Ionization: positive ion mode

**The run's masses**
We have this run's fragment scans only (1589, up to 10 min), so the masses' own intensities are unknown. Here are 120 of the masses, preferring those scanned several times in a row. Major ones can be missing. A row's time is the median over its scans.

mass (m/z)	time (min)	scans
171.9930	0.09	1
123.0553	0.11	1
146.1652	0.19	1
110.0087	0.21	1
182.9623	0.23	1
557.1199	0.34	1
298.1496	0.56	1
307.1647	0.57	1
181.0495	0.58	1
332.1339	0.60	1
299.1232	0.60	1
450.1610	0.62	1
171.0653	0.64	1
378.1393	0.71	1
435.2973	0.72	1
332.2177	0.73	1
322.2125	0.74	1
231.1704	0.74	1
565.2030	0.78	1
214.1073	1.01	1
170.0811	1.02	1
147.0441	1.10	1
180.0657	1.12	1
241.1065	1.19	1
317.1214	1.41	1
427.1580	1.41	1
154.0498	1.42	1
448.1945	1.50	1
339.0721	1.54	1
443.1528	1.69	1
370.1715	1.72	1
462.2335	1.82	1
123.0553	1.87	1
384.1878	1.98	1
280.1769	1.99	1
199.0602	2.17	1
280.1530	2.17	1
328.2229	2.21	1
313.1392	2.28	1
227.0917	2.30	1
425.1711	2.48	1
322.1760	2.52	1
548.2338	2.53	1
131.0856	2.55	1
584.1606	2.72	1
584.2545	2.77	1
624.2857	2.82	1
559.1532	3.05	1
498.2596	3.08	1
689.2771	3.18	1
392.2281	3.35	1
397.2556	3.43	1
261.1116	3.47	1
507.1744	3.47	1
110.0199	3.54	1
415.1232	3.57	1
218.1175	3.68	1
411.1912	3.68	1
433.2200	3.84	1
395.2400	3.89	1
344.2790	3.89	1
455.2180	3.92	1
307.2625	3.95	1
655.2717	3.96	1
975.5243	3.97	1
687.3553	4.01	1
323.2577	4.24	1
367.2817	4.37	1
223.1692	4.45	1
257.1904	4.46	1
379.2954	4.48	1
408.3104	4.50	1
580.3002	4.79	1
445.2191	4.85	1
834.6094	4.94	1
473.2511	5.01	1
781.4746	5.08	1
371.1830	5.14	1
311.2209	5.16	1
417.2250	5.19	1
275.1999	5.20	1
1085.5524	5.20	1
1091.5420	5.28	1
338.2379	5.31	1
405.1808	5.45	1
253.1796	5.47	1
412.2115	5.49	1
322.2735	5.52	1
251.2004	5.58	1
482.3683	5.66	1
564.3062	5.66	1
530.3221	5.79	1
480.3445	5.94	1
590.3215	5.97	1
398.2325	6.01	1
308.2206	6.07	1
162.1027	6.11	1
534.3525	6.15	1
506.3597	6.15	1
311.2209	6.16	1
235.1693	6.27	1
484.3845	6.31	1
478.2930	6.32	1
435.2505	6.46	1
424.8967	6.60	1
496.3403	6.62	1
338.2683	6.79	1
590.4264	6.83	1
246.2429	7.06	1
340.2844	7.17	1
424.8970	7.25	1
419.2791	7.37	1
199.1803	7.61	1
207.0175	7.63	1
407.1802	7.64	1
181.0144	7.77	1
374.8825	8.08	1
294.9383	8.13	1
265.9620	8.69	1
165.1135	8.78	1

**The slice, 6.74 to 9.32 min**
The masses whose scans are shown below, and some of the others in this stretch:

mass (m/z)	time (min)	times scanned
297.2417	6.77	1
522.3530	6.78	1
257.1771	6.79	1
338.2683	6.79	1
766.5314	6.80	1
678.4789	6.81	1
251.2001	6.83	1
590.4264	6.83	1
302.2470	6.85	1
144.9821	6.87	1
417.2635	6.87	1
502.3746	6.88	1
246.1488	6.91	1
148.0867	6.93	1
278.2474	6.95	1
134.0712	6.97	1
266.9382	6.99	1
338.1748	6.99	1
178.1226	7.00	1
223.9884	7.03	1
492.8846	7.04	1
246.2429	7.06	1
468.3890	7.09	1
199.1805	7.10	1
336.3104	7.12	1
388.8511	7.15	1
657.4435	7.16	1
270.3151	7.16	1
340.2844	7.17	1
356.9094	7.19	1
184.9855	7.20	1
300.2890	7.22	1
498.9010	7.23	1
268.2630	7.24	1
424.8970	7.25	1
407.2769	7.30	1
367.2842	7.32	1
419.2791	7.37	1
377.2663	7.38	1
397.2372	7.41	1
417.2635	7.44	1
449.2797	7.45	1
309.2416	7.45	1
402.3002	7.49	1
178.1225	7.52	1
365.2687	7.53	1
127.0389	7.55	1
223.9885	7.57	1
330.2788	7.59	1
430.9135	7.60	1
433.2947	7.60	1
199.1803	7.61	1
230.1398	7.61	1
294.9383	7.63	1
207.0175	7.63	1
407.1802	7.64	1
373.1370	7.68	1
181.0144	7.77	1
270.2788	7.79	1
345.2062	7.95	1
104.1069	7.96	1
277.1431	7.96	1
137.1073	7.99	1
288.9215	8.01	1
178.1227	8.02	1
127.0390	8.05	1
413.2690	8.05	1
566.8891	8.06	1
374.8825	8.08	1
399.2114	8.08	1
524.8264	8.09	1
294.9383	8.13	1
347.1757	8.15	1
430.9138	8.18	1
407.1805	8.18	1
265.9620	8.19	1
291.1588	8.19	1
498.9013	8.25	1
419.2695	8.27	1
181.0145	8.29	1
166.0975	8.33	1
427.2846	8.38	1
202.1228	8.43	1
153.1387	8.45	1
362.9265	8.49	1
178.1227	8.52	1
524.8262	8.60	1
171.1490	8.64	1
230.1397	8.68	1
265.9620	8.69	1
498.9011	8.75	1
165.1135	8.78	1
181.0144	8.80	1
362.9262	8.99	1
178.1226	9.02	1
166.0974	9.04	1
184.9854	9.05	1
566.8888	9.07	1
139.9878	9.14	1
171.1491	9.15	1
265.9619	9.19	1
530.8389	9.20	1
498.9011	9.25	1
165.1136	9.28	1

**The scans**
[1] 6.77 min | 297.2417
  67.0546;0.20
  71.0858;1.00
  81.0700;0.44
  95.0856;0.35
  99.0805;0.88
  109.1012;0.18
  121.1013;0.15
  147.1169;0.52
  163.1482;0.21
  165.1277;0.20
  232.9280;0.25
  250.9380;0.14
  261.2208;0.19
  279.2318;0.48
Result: A weak lead: FA 18:2;O, C18H32O3, [M+H]+. Confidence 0.67.
Peaks:
67.0546: C5H7+
71.0858: C5H11+
81.0700: C6H9+
95.0856: C7H11+
99.0805: C6H11O+
109.1012: C8H13+
121.1013: C9H13+
147.1169: C11H15+
163.1482: C12H19+
165.1277: C11H17O+
261.2208: C18H29O+ (loss of 2 H2O)
279.2318: C18H31O2+ (loss of H2O)

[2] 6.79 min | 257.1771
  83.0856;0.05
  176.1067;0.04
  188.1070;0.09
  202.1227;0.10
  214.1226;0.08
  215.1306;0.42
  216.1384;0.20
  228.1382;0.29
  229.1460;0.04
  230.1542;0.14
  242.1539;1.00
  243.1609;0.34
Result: Precursor loses C3H6 to 215.1306. By mass alone: 83.0856 C6H11+. No confident formula. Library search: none.

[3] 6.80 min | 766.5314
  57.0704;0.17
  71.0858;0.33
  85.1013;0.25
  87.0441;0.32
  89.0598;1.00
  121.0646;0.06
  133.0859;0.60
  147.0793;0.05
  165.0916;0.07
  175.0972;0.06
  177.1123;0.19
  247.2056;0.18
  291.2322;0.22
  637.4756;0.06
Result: [M+NH4]+ of C39H72O13; a weak lead is CCCCCCCCCc1ccc(OCCOCCOCCOCCOCCOCCOCCOCCOCCOCCOCCOCCO)cc1 or something close to it. Confidence 0.53. Class: Phenol ethers.
Peaks:
57.0704: C4H9+
71.0858: C5H11+
85.1013: C6H13+
87.0441: C4H7O2+
89.0598: C4H9O2+
121.0646: C8H9O+
133.0859: C6H13O3+
165.0916: C10H13O2+
175.0972: C8H15O4+
177.1123: C8H17O4+
247.2056: C17H27O+
291.2322: C19H31O2+
Candidates for C39H72O13 [M+NH4]+, with the chance of each:
CCCCCCCCCc1ccc(OCCOCCOCCOCCOCCOCCOCCOCCOCCOCCOCCOCCO)cc1 (34%)
CCCCCCC(C)(C)c1ccc(OCCOCCOCCOCCOCCOCCOCCOCCOCCOCCOCCOCCO)cc1 (10%)
CCC(C)CCC(CC)c1ccc(OCCOCCOCCOCCOCCOCCOCCOCCOCCOCCOCCOCCO)cc1 (6%)
CCCCC(CCCC)c1ccc(OCCOCCOCCOCCOCCOCCOCCOCCOCCOCCOCCOCCO)cc1 (3%)
none of these (47%)

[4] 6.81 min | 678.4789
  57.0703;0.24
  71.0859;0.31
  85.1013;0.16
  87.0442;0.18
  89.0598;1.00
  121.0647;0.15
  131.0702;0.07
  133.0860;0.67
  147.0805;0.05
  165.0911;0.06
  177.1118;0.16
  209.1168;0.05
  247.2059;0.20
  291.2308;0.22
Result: Ion C35H68NO11+, likely [M+NH4]+ of C35H64O11; structure open. Confidence 0.99. Class: Phenol ethers.
Peaks:
57.0703: C4H9+
71.0859: C5H11+
85.1013: C6H13+
87.0442: C4H7O2+
89.0598: C4H9O2+
121.0647: C8H9O+
131.0702: C6H11O3+
133.0860: C6H13O3+
147.0805: C10H11O+
165.0911: C10H13O2+
177.1118: C8H17O4+
209.1168: C12H17O3+
247.2059: C17H27O+
291.2308: C19H31O2+
Candidates for C35H64O11 [M+NH4]+, with the chance of each:
CCCCCCCCCc1ccc(OCCOCCOCCOCCOCCOCCOCCOCCOCCOCCO)cc1 (29%)
CCCCCCC(C)(C)c1ccc(OCCOCCOCCOCCOCCOCCOCCOCCOCCOCCO)cc1 (14%)
CC(C)C(C)CC(C)(C)c1ccc(OCCOCCOCCOCCOCCOCCOCCOCCOCCOCCO)cc1 (6%)
CC(C)CCCCCCc1ccc(OCCOCCOCCOCCOCCOCCOCCOCCOCCOCCO)cc1 (3%)
none of these (48%)

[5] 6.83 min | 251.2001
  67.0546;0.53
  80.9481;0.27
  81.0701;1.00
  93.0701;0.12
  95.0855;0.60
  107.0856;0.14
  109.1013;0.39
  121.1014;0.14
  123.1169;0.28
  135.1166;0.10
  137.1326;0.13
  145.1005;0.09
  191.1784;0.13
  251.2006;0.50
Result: The ion is C16H27O2+. Confidence 1.00. Class: Fatty Acyls.
Peaks:
67.0546: C5H7+
81.0701: C6H9+
93.0701: C7H9+
95.0855: C7H11+
107.0856: C8H11+
109.1013: C8H13+
121.1014: C9H13+
123.1169: C9H15+
135.1166: C10H15+
137.1326: C10H17+
251.2006: C16H27O2+ precursor

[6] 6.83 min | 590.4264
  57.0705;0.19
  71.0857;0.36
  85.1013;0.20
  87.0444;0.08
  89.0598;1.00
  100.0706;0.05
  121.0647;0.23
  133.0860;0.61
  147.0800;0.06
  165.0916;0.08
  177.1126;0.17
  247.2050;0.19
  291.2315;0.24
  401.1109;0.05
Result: [M+NH4]+ of C31H56O9; a weak lead is CCCCCCCCCc1ccc(OCCOCCOCCOCCOCCOCCOCCOCCO)cc1 or something close to it. Confidence 0.53. Class: Phenol ethers.
Peaks:
57.0705: C4H9+
71.0857: C5H11+
85.1013: C6H13+
87.0444: C4H7O2+
121.0647: C8H9O+
147.0800: C10H11O+
165.0916: C10H13O2+
247.2050: C17H27O+
291.2315: C19H31O2+
Candidates for C31H56O9 [M+NH4]+, with the chance of each:
CCCCCCCCCc1ccc(OCCOCCOCCOCCOCCOCCOCCOCCO)cc1 (36%)
CCCCCCC(C)(C)c1ccc(OCCOCCOCCOCCOCCOCCOCCOCCO)cc1 (7%)
CCC(C)CCC(CC)c1ccc(OCCOCCOCCOCCOCCOCCOCCOCCO)cc1 (3%)
none of these (54%)

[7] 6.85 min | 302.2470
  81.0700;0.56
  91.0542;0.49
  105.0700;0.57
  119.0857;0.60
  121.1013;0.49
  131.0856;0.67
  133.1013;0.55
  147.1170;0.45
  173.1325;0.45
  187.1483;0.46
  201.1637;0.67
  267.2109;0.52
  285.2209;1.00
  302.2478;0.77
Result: The ion is C20H32NO+. Confidence 0.98.
Peaks:
81.0700: C6H9+
91.0542: C7H7+
105.0700: C8H9+
119.0857: C9H11+
121.1013: C9H13+
131.0856: C10H11+
133.1013: C10H13+
147.1170: C11H15+
173.1325: C13H17+
187.1483: C14H19+
201.1637: C15H21+
267.2109: C20H27+ (loss of H2O + NH3)
285.2209: C20H29O+ (loss of NH3)
302.2478: C20H32NO+ precursor

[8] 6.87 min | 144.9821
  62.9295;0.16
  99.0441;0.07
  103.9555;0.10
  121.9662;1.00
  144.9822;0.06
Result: Reads as inorganic or metal-containing ion. Confidence 0.80.

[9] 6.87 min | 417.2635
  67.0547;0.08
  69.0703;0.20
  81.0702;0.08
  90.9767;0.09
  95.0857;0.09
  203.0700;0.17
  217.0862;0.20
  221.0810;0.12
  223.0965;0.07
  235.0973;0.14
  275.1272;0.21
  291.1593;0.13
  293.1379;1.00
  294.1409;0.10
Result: [M+H]+ of C25H36O5; a weak lead is Colupox a, CC(C)=CCC1(CC=C(C)C)C(=O)C(C(=O)C(C)C)=C2OC(C(C)(C)O)CC2=C1O or something close to it. Confidence 0.50.
Peaks:
67.0547: C5H7+
69.0703: C5H9+
81.0702: C6H9+
95.0857: C7H11+
203.0700: C12H11O3+
217.0862: C13H13O3+
221.0810: C12H13O4+
223.0965: C12H15O4+
235.0973: C13H15O4+
275.1272: C16H19O4+
291.1593: C17H23O4+
293.1379: C16H21O5+
Candidates for C25H36O5 [M+H]+, with the chance of each:
Colupox a, CC(C)=CCC1(CC=C(C)C)C(=O)C(C(=O)C(C)C)=C2OC(C(C)(C)O)CC2=C1O (32%)
CC(C)=CCC1=C2OC(C(C)(C)O)CC2(CC=C(C)C)C(=O)C(C(=O)C(C)C)=C1O (7%)
Colupox b, CC(C)=CCC12CC(C(C)C)OC1=C(CC1OC1(C)C)C(O)=C(C(=O)C(C)C)C2=O (3%)
none of these (58%)

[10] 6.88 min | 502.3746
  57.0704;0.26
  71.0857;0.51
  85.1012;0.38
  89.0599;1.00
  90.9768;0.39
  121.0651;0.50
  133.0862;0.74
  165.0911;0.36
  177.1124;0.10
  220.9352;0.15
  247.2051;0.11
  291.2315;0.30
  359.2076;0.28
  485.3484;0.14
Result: Ion C27H52NO7+, likely [M+NH4]+ of C27H48O7; structure open. Confidence 0.94. Class: Benzene and substituted derivatives.
Peaks:
57.0704: C4H9+
71.0857: C5H11+
85.1012: C6H13+
121.0651: C8H9O+
165.0911: C10H13O2+
247.2051: C17H27O+
359.2076: C18H31O7+
485.3484: C27H49O7+ (loss of NH3)
Candidates for C27H48O7 [M+NH4]+, with the chance of each:
CCCCCCC(C)(C)c1ccc(OCCOCCOCCOCCOCCOCCO)cc1 (21%)
CCCCCCCCCc1ccc(OCCOCCOCCOCCOCCOCCO)cc1 (14%)
none of these (65%)

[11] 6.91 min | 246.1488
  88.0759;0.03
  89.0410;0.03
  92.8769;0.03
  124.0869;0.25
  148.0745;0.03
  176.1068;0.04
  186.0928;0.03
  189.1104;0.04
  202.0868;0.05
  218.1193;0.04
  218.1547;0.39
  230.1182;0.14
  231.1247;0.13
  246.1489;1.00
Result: Best ion formula, uncertain: C15H20NO2+. Confidence 0.86.
Peaks:
88.0759: C4H10NO+
176.1068: C11H14NO+ (loss of C4H6O)
202.0868: C12H12NO2+ (loss of C3H8)
218.1547: C14H20NO+ (loss of CO)
230.1182: C14H16NO2+ (loss of CH4)
231.1247: C14H17NO2+•
246.1489: C15H20NO2+ precursor

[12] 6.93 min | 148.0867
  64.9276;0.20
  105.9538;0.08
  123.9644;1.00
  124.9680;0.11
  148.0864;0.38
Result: Best ion formula, uncertain: C8H10N3+. A better scan would help confirm this. Much of the strong signal is not assigned to this ion.

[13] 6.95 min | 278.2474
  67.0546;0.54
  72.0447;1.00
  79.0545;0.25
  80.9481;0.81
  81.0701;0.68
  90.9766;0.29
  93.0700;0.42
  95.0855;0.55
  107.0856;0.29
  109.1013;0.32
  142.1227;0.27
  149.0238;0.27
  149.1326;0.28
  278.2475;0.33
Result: Best ion formula, uncertain: C18H32NO+. Confidence 0.80.
Peaks:
67.0546: C5H7+
72.0447: C3H6NO+
79.0545: C6H7+
81.0701: C6H9+
93.0700: C7H9+
95.0855: C7H11+
107.0856: C8H11+
109.1013: C8H13+
142.1227: C8H16NO+
149.1326: C11H17+
278.2475: C18H32NO+ precursor

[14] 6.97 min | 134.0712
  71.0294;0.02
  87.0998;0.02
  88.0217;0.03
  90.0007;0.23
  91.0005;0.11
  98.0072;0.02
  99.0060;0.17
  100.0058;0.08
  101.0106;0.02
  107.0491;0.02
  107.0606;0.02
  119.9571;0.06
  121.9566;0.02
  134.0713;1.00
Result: The ion is C7H8N3+. A better scan would help confirm this.

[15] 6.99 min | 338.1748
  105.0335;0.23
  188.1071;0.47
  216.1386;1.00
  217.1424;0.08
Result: Ion C21H24NO3+; neutral C21H23NO3, RDBE 11; structure open.
Peaks:
105.0335: C7H5O+
188.1071: C12H14NO+
216.1386: C14H18NO+

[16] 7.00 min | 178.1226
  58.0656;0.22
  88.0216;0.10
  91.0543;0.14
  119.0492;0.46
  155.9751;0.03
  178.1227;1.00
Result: The ion is C11H16NO+. Confidence 1.00.
Peaks:
58.0656: C3H8N+
91.0543: C7H7+ (loss of C4H9NO)
119.0492: C8H7O+ (loss of C3H9N)
178.1227: C11H16NO+ precursor
Candidates for C11H16NO [M]+, with the chance of each:
(3-formylphenyl)methyl-trimethylazanium, C[N+](C)(C)Cc1cccc(C=O)c1 (34%)
(2-formylphenyl)methyl-trimethylazanium, C[N+](C)(C)Cc1ccccc1C=O (27%)
trimethyl(phenacyl)azanium, C[N+](C)(C)CC(=O)c1ccccc1 (16%)
(4-formylphenyl)methyl-trimethylazanium, C[N+](C)(C)Cc1ccc(C=O)cc1 (4%)
none of these (19%)

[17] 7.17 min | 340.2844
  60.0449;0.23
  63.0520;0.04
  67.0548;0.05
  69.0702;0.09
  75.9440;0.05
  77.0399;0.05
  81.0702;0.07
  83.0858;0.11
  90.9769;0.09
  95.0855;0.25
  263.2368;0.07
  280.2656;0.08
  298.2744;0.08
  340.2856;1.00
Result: The ion is C20H38NO3+. Confidence 0.99.
Peaks:
60.0449: C2H6NO+
67.0548: C5H7+
69.0702: C5H9+
81.0702: C6H9+
83.0858: C6H11+
95.0855: C7H11+
263.2368: C18H31O+ (loss of C2H7NO2)
298.2744: C18H36NO2+ (loss of C2H2O)
340.2856: C20H38NO3+ precursor

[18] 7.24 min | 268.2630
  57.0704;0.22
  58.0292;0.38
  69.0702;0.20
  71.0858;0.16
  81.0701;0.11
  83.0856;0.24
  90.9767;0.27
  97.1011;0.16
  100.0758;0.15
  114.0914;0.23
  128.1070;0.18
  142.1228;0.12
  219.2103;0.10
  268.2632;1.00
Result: The ion is C17H34NO+. Confidence 1.00. Class: Fatty Acyls.
Peaks:
57.0704: C4H9+
58.0292: C2H4NO+
69.0702: C5H9+
71.0858: C5H11+
81.0701: C6H9+
83.0856: C6H11+
97.1011: C7H13+
100.0758: C5H10NO+
114.0914: C6H12NO+
128.1070: C7H14NO+
142.1228: C8H16NO+
219.2103: C16H27+
268.2632: C17H34NO+ precursor

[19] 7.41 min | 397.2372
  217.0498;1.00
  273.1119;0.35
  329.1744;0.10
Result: The ion is C25H33O4+. Confidence 0.93.
Peaks:
217.0498: C12H9O4+
273.1119: C16H17O4+
329.1744: C20H25O4+ (loss of C5H8)

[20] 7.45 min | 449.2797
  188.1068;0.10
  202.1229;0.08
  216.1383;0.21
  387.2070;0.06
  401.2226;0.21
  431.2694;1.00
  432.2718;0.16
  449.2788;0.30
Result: The ion is C28H37N2O3+. A better scan would help confirm this. Confidence 0.97.
Peaks:
188.1068: C12H14NO+
202.1229: C13H16NO+
216.1383: C14H18NO+
387.2070: C25H27N2O2+
401.2226: C26H29N2O2+
431.2694: C28H35N2O2+ (loss of H2O)
449.2788: C28H37N2O3+ precursor

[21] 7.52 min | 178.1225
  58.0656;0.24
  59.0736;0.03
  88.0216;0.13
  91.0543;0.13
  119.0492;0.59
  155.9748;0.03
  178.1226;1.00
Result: The ion is C11H16NO+. Confidence 1.00. Class: Benzene and substituted derivatives.
Peaks:
58.0656: C3H8N+
91.0543: C7H7+ (loss of C4H9NO)
119.0492: C8H7O+ (loss of C3H9N)
178.1226: C11H16NO+ precursor
Candidates for C11H16NO [M]+, with the chance of each:
(3-formylphenyl)methyl-trimethylazanium, C[N+](C)(C)Cc1cccc(C=O)c1 (34%)
(2-formylphenyl)methyl-trimethylazanium, C[N+](C)(C)Cc1ccccc1C=O (27%)
trimethyl(phenacyl)azanium, C[N+](C)(C)CC(=O)c1ccccc1 (16%)
(4-formylphenyl)methyl-trimethylazanium, C[N+](C)(C)Cc1ccc(C=O)cc1 (4%)
none of these (19%)

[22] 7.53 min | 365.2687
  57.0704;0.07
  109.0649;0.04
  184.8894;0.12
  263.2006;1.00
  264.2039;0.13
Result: Ion C22H37O4+, likely [M+H]+ of C22H36O4; structure open. Confidence 0.75.
Peaks:
57.0704: C4H9+
109.0649: C7H9O+
263.2006: C17H27O2+

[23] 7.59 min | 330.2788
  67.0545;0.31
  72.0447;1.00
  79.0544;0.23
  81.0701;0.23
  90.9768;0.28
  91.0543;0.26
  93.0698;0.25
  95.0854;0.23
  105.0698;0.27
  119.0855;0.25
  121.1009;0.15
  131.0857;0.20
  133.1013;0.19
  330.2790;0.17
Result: The ion is C22H36NO+. Confidence 0.99.
Peaks:
67.0545: C5H7+
72.0447: C3H6NO+
79.0544: C6H7+
81.0701: C6H9+
91.0543: C7H7+
93.0698: C7H9+
95.0854: C7H11+
105.0698: C8H9+
119.0855: C9H11+
121.1009: C9H13+
131.0857: C10H11+
133.1013: C10H13+
330.2790: C22H36NO+ precursor

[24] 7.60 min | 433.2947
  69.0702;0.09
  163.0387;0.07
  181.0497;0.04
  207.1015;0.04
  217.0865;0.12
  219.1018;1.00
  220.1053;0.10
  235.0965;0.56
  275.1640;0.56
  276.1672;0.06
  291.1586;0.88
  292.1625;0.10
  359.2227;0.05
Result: Best ion formula, uncertain: C26H41O5+. Confidence 0.67.
Peaks:
69.0702: C5H9+
163.0387: C9H7O3+
181.0497: C9H9O4+
207.1015: C12H15O3+
217.0865: C13H13O3+
219.1018: C13H15O3+
235.0965: C13H15O4+
275.1640: C17H23O3+
291.1586: C17H23O4+
359.2227: C22H31O4+ (loss of C4H10O)

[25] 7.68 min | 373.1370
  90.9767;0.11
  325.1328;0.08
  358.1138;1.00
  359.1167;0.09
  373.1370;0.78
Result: Best ion formula, uncertain: C23H21N2OS+. Confidence 0.57.
Peaks:
325.1328: C22H17N2O+ (loss of CH4S)
358.1138: C22H18N2OS+•
373.1370: C23H21N2OS+ precursor
Candidates for C23H20N2OS [M+H]+, with the chance of each:
CSc1cc2c(c3c1CCc1ccccc1-3)c(=O)n(-c1ccccc1)n2C (17%)
none of these (83%)

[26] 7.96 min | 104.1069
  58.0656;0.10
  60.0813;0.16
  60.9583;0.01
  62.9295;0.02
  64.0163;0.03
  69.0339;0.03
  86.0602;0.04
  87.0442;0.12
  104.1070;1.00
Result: [M]+ of C5H14NO; probably Choline, C[N+](C)(C)CCO or a near isomer. Confidence 0.81. Class: Organonitrogen compounds.
Peaks:
58.0656: C3H8N+ (loss of C2H6O)
60.0813: C3H10N+ (loss of C2H4O)
104.1070: C5H14NO+ precursor
Candidates for C5H14NO [M]+, with the chance of each:
Choline, C[N+](C)(C)CCO (48%)
none of these (52%)

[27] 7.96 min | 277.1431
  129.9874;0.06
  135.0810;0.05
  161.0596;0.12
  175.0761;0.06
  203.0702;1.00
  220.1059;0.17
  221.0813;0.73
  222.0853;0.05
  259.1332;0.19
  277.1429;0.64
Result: The ion is C16H21O4+. Confidence 1.00.
Peaks:
135.0810: C9H11O+
161.0596: C10H9O2+
175.0761: C11H11O2+
203.0702: C12H11O3+ (loss of C4H10O)
221.0813: C12H13O4+ (loss of C4H8)
259.1332: C16H19O3+ (loss of H2O)
277.1429: C16H21O4+ precursor

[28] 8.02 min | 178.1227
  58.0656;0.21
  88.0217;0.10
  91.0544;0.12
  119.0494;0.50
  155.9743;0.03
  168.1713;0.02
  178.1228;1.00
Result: The ion is C11H16NO+. Confidence 1.00.
Peaks:
58.0656: C3H8N+
91.0544: C7H7+ (loss of C4H9NO)
119.0494: C8H7O+ (loss of C3H9N)
178.1228: C11H16NO+ precursor
Candidates for C11H16NO [M]+, with the chance of each:
(3-formylphenyl)methyl-trimethylazanium, C[N+](C)(C)Cc1cccc(C=O)c1 (34%)
(2-formylphenyl)methyl-trimethylazanium, C[N+](C)(C)Cc1ccccc1C=O (27%)
trimethyl(phenacyl)azanium, C[N+](C)(C)CC(=O)c1ccccc1 (16%)
(4-formylphenyl)methyl-trimethylazanium, C[N+](C)(C)Cc1ccc(C=O)cc1 (4%)
none of these (19%)

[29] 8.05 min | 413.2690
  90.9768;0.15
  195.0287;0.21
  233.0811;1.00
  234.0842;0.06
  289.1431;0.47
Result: Best ion formula, uncertain: C26H37O4+. Confidence 0.83.
Peaks:
233.0811: C13H13O4+
289.1431: C17H21O4+

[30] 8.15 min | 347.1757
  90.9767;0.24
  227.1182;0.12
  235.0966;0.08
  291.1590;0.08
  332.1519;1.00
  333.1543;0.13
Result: Best ion formula, uncertain: C22H23N2O2+. Confidence 0.66.
Peaks:
227.1182: C14H15N2O+
332.1519: C21H20N2O2+•

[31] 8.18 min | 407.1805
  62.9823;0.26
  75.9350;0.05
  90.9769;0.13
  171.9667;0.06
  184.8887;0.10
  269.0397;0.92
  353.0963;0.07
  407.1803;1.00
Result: Tentative formulas, best first: C32H23+ 0.11. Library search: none.

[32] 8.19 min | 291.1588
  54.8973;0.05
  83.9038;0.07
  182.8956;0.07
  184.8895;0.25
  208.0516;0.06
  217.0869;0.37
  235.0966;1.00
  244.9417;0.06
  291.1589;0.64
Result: The ion is C17H23O4+. Confidence 0.90.
Peaks:
217.0869: C13H13O3+ (loss of C4H10O)
235.0966: C13H15O4+ (loss of C4H8)
291.1589: C17H23O4+ precursor

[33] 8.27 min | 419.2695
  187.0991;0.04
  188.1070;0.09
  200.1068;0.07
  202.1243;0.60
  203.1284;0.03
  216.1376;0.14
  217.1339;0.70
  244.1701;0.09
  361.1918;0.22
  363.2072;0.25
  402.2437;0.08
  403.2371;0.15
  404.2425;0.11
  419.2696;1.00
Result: Best ion formula, uncertain: C27H35N2O2+. Confidence 0.66.
Peaks:
188.1070: C12H14NO+
200.1068: C13H14NO+
216.1376: C14H18NO+
217.1339: C13H17N2O+
244.1701: C16H22NO+
361.1918: C23H25N2O2+ (loss of C4H10)
363.2072: C23H27N2O2+ (loss of C4H8)
402.2437: C27H32NO2+ (loss of NH3)
403.2371: C26H31N2O2+ (loss of CH4)
419.2696: C27H35N2O2+ precursor

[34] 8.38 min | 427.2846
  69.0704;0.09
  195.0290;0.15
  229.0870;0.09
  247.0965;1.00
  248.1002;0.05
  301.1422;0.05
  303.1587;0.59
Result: Tentative formulas, best first: C27H39O4+ 0.83. If C27H39O4+: assigned product ions: 303.1587 C18H23O4+, 301.1422 C18H21O4+, 247.0965 C14H15O4+, 229.0870 C14H13O3+, 69.0704 C5H9+. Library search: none.

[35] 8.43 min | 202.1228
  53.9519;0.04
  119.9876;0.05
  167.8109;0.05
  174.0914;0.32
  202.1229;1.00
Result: Ion C13H16NO+, likely [M+H]+ of C13H15NO; structure open. Confidence 0.88.
Peaks:
174.0914: C11H12NO+ (loss of C2H4)
202.1229: C13H16NO+ precursor
Candidates for C13H15NO [M+H]+, with the chance of each:
6-ethoxy-2,4-dimethylquinoline, CCOc1ccc2nc(C)cc(C)c2c1 (27%)
3-ethoxy-1,8-dimethylisoquinoline, CCOc1cc2cccc(C)c2c(C)n1 (5%)
2-ethoxy-4,8-dimethylquinoline, CCOc1cc(C)c2cccc(C)c2n1 (5%)
none of these (63%)

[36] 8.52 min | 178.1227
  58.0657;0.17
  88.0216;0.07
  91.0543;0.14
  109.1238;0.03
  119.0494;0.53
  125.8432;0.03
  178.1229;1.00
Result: The ion is C11H16NO+. Confidence 1.00. Class: Benzene and substituted derivatives.
Peaks:
58.0657: C3H8N+
91.0543: C7H7+ (loss of C4H9NO)
119.0494: C8H7O+ (loss of C3H9N)
178.1229: C11H16NO+ precursor
Candidates for C11H16NO [M]+, with the chance of each:
(3-formylphenyl)methyl-trimethylazanium, C[N+](C)(C)Cc1cccc(C=O)c1 (34%)
(2-formylphenyl)methyl-trimethylazanium, C[N+](C)(C)Cc1ccccc1C=O (27%)
trimethyl(phenacyl)azanium, C[N+](C)(C)CC(=O)c1ccccc1 (16%)
(4-formylphenyl)methyl-trimethylazanium, C[N+](C)(C)Cc1ccc(C=O)cc1 (4%)
none of these (19%)

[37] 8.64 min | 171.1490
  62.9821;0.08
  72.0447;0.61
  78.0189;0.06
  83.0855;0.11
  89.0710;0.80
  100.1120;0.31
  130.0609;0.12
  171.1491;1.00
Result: Ion C9H19N2O+, likely [M+H]+ of C9H18N2O; structure open. Confidence 0.95.
Peaks:
72.0447: C3H6NO+ (loss of C6H13N)
83.0855: C6H11+ (loss of C3H8N2O)
89.0710: C3H9N2O+ (loss of C6H10)
100.1120: C6H14N+ (loss of C3H5NO)
171.1491: C9H19N2O+ precursor

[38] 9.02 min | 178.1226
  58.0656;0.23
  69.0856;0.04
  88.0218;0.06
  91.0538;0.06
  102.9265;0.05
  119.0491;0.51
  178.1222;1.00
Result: The ion is C11H16NO+. Confidence 1.00.
Peaks:
58.0656: C3H8N+
91.0538: C7H7+ (loss of C4H9NO)
119.0491: C8H7O+ (loss of C3H9N)
178.1222: C11H16NO+ precursor
Candidates for C11H16NO [M]+, with the chance of each:
(3-formylphenyl)methyl-trimethylazanium, C[N+](C)(C)Cc1cccc(C=O)c1 (34%)
(2-formylphenyl)methyl-trimethylazanium, C[N+](C)(C)Cc1ccccc1C=O (27%)
trimethyl(phenacyl)azanium, C[N+](C)(C)CC(=O)c1ccccc1 (16%)
(4-formylphenyl)methyl-trimethylazanium, C[N+](C)(C)Cc1ccc(C=O)cc1 (4%)
none of these (19%)

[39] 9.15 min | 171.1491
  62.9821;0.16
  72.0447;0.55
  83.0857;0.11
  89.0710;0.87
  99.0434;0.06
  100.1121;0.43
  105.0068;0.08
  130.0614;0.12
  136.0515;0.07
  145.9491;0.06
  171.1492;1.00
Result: Ion C9H19N2O+, likely [M+H]+ of C9H18N2O; structure open. Confidence 0.94.
Peaks:
72.0447: C3H6NO+ (loss of C6H13N)
83.0857: C6H11+ (loss of C3H8N2O)
89.0710: C3H9N2O+ (loss of C6H10)
100.1121: C6H14N+ (loss of C3H5NO)
171.1492: C9H19N2O+ precursor

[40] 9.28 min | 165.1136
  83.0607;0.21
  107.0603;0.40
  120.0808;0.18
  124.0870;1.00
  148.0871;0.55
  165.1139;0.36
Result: The ion is C8H13N4+. Confidence 1.00.
Peaks:
83.0607: C4H7N2+ (loss of C4H6N2)
107.0603: C6H7N2+ (loss of C2H6N2)
124.0870: C6H10N3+ (loss of C2H3N)
148.0871: C8H10N3+ (loss of NH3)
165.1139: C8H13N4+ precursor

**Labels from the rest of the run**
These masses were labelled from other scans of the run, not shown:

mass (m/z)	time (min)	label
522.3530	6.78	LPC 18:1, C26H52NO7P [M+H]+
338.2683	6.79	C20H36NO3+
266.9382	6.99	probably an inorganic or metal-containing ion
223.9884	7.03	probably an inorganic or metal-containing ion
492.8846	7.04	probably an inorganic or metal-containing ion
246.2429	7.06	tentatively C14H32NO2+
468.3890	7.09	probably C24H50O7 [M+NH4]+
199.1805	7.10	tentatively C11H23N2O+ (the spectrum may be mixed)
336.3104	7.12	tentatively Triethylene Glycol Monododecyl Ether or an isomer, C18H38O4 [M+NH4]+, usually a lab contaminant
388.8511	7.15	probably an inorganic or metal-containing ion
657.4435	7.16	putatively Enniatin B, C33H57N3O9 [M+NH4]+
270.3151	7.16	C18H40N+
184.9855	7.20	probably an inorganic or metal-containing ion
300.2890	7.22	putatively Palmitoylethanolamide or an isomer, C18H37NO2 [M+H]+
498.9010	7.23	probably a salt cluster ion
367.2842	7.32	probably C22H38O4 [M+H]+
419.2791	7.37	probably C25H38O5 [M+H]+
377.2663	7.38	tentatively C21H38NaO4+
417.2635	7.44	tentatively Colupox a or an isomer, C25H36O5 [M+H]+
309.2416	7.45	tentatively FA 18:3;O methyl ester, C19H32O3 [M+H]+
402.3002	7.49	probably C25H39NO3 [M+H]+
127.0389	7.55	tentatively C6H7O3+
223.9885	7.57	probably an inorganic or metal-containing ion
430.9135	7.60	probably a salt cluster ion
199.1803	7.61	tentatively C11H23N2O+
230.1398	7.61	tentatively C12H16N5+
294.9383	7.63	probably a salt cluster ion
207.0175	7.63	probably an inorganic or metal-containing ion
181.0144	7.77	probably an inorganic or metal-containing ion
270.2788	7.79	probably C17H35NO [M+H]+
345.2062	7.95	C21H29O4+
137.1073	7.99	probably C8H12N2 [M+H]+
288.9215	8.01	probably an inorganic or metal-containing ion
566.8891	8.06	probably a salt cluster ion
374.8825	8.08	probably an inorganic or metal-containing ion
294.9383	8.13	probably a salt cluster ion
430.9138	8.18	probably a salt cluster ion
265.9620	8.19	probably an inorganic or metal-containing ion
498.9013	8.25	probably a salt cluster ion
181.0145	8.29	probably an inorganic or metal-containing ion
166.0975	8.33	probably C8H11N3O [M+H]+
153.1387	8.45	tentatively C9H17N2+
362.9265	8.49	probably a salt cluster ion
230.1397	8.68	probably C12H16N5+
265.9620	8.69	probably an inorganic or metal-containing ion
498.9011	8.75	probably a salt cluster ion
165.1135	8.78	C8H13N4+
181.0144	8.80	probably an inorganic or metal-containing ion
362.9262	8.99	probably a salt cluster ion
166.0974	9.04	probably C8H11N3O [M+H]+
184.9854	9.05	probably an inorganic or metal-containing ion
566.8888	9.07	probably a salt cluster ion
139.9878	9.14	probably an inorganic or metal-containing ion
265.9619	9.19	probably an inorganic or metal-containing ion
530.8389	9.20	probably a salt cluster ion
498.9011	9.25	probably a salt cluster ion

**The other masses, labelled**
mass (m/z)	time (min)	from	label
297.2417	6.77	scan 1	tentatively FA 18:2;O, C18H32O3 [M+H]+
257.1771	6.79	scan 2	no label
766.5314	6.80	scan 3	tentatively CCCCCCCCCc1ccc(OCCOCCOCCOCCOCCOCCOCCOCCOCCOCCOCCOCCO)cc1 or an isomer, C39H72O13 [M+NH4]+, usually a lab contaminant
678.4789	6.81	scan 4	probably C35H64O11 [M+NH4]+
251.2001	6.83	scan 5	C16H27O2+
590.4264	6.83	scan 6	tentatively CCCCCCCCCc1ccc(OCCOCCOCCOCCOCCOCCOCCOCCO)cc1 or an isomer, C31H56O9 [M+NH4]+, usually a lab contaminant
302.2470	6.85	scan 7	C20H32NO+
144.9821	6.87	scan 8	probably an inorganic or metal-containing ion
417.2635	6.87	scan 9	tentatively Colupox a or an isomer, C25H36O5 [M+H]+
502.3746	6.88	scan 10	probably C27H48O7 [M+NH4]+
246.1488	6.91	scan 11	tentatively C15H20NO2+
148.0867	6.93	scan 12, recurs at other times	tentatively C8H10N3+ (the spectrum may be mixed) (perhaps background, or a peak's tail)
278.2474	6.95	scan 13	tentatively C18H32NO+
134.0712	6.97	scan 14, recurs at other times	probably C7H8N3+ (perhaps background, or a peak's tail)
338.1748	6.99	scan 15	C21H24NO3+
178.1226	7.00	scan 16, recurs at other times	C11H16NO+ (perhaps background, or a peak's tail)
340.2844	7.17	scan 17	C20H38NO3+
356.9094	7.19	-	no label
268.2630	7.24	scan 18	C17H34NO+
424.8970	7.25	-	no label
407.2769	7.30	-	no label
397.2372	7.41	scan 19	C25H33O4+
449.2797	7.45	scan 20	probably C28H37N2O3+
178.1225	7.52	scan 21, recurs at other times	C11H16NO+ (perhaps background, or a peak's tail)
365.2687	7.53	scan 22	probably C22H36O4 [M+H]+
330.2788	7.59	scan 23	C22H36NO+
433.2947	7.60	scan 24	tentatively C26H41O5+
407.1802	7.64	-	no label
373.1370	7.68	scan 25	tentatively C23H21N2OS+
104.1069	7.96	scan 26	likely Choline or an isomer, C5H14NO [M]+
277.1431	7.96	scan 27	C16H21O4+
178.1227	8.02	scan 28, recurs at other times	C11H16NO+ (perhaps background, or a peak's tail)
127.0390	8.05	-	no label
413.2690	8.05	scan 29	tentatively C26H37O4+
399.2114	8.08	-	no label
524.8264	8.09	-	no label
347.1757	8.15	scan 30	tentatively C22H23N2O2+
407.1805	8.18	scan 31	no label
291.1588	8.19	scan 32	C17H23O4+
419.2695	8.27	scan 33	tentatively C27H35N2O2+
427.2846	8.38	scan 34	no label
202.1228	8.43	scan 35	probably C13H15NO [M+H]+
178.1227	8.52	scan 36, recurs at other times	C11H16NO+ (perhaps background, or a peak's tail)
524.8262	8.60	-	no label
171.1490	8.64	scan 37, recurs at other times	probably C9H18N2O [M+H]+ (perhaps background, or a peak's tail)
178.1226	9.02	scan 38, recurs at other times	C11H16NO+ (perhaps background, or a peak's tail)
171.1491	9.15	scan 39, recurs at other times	probably C9H18N2O [M+H]+ (perhaps background, or a peak's tail)
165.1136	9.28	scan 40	C8H13N4+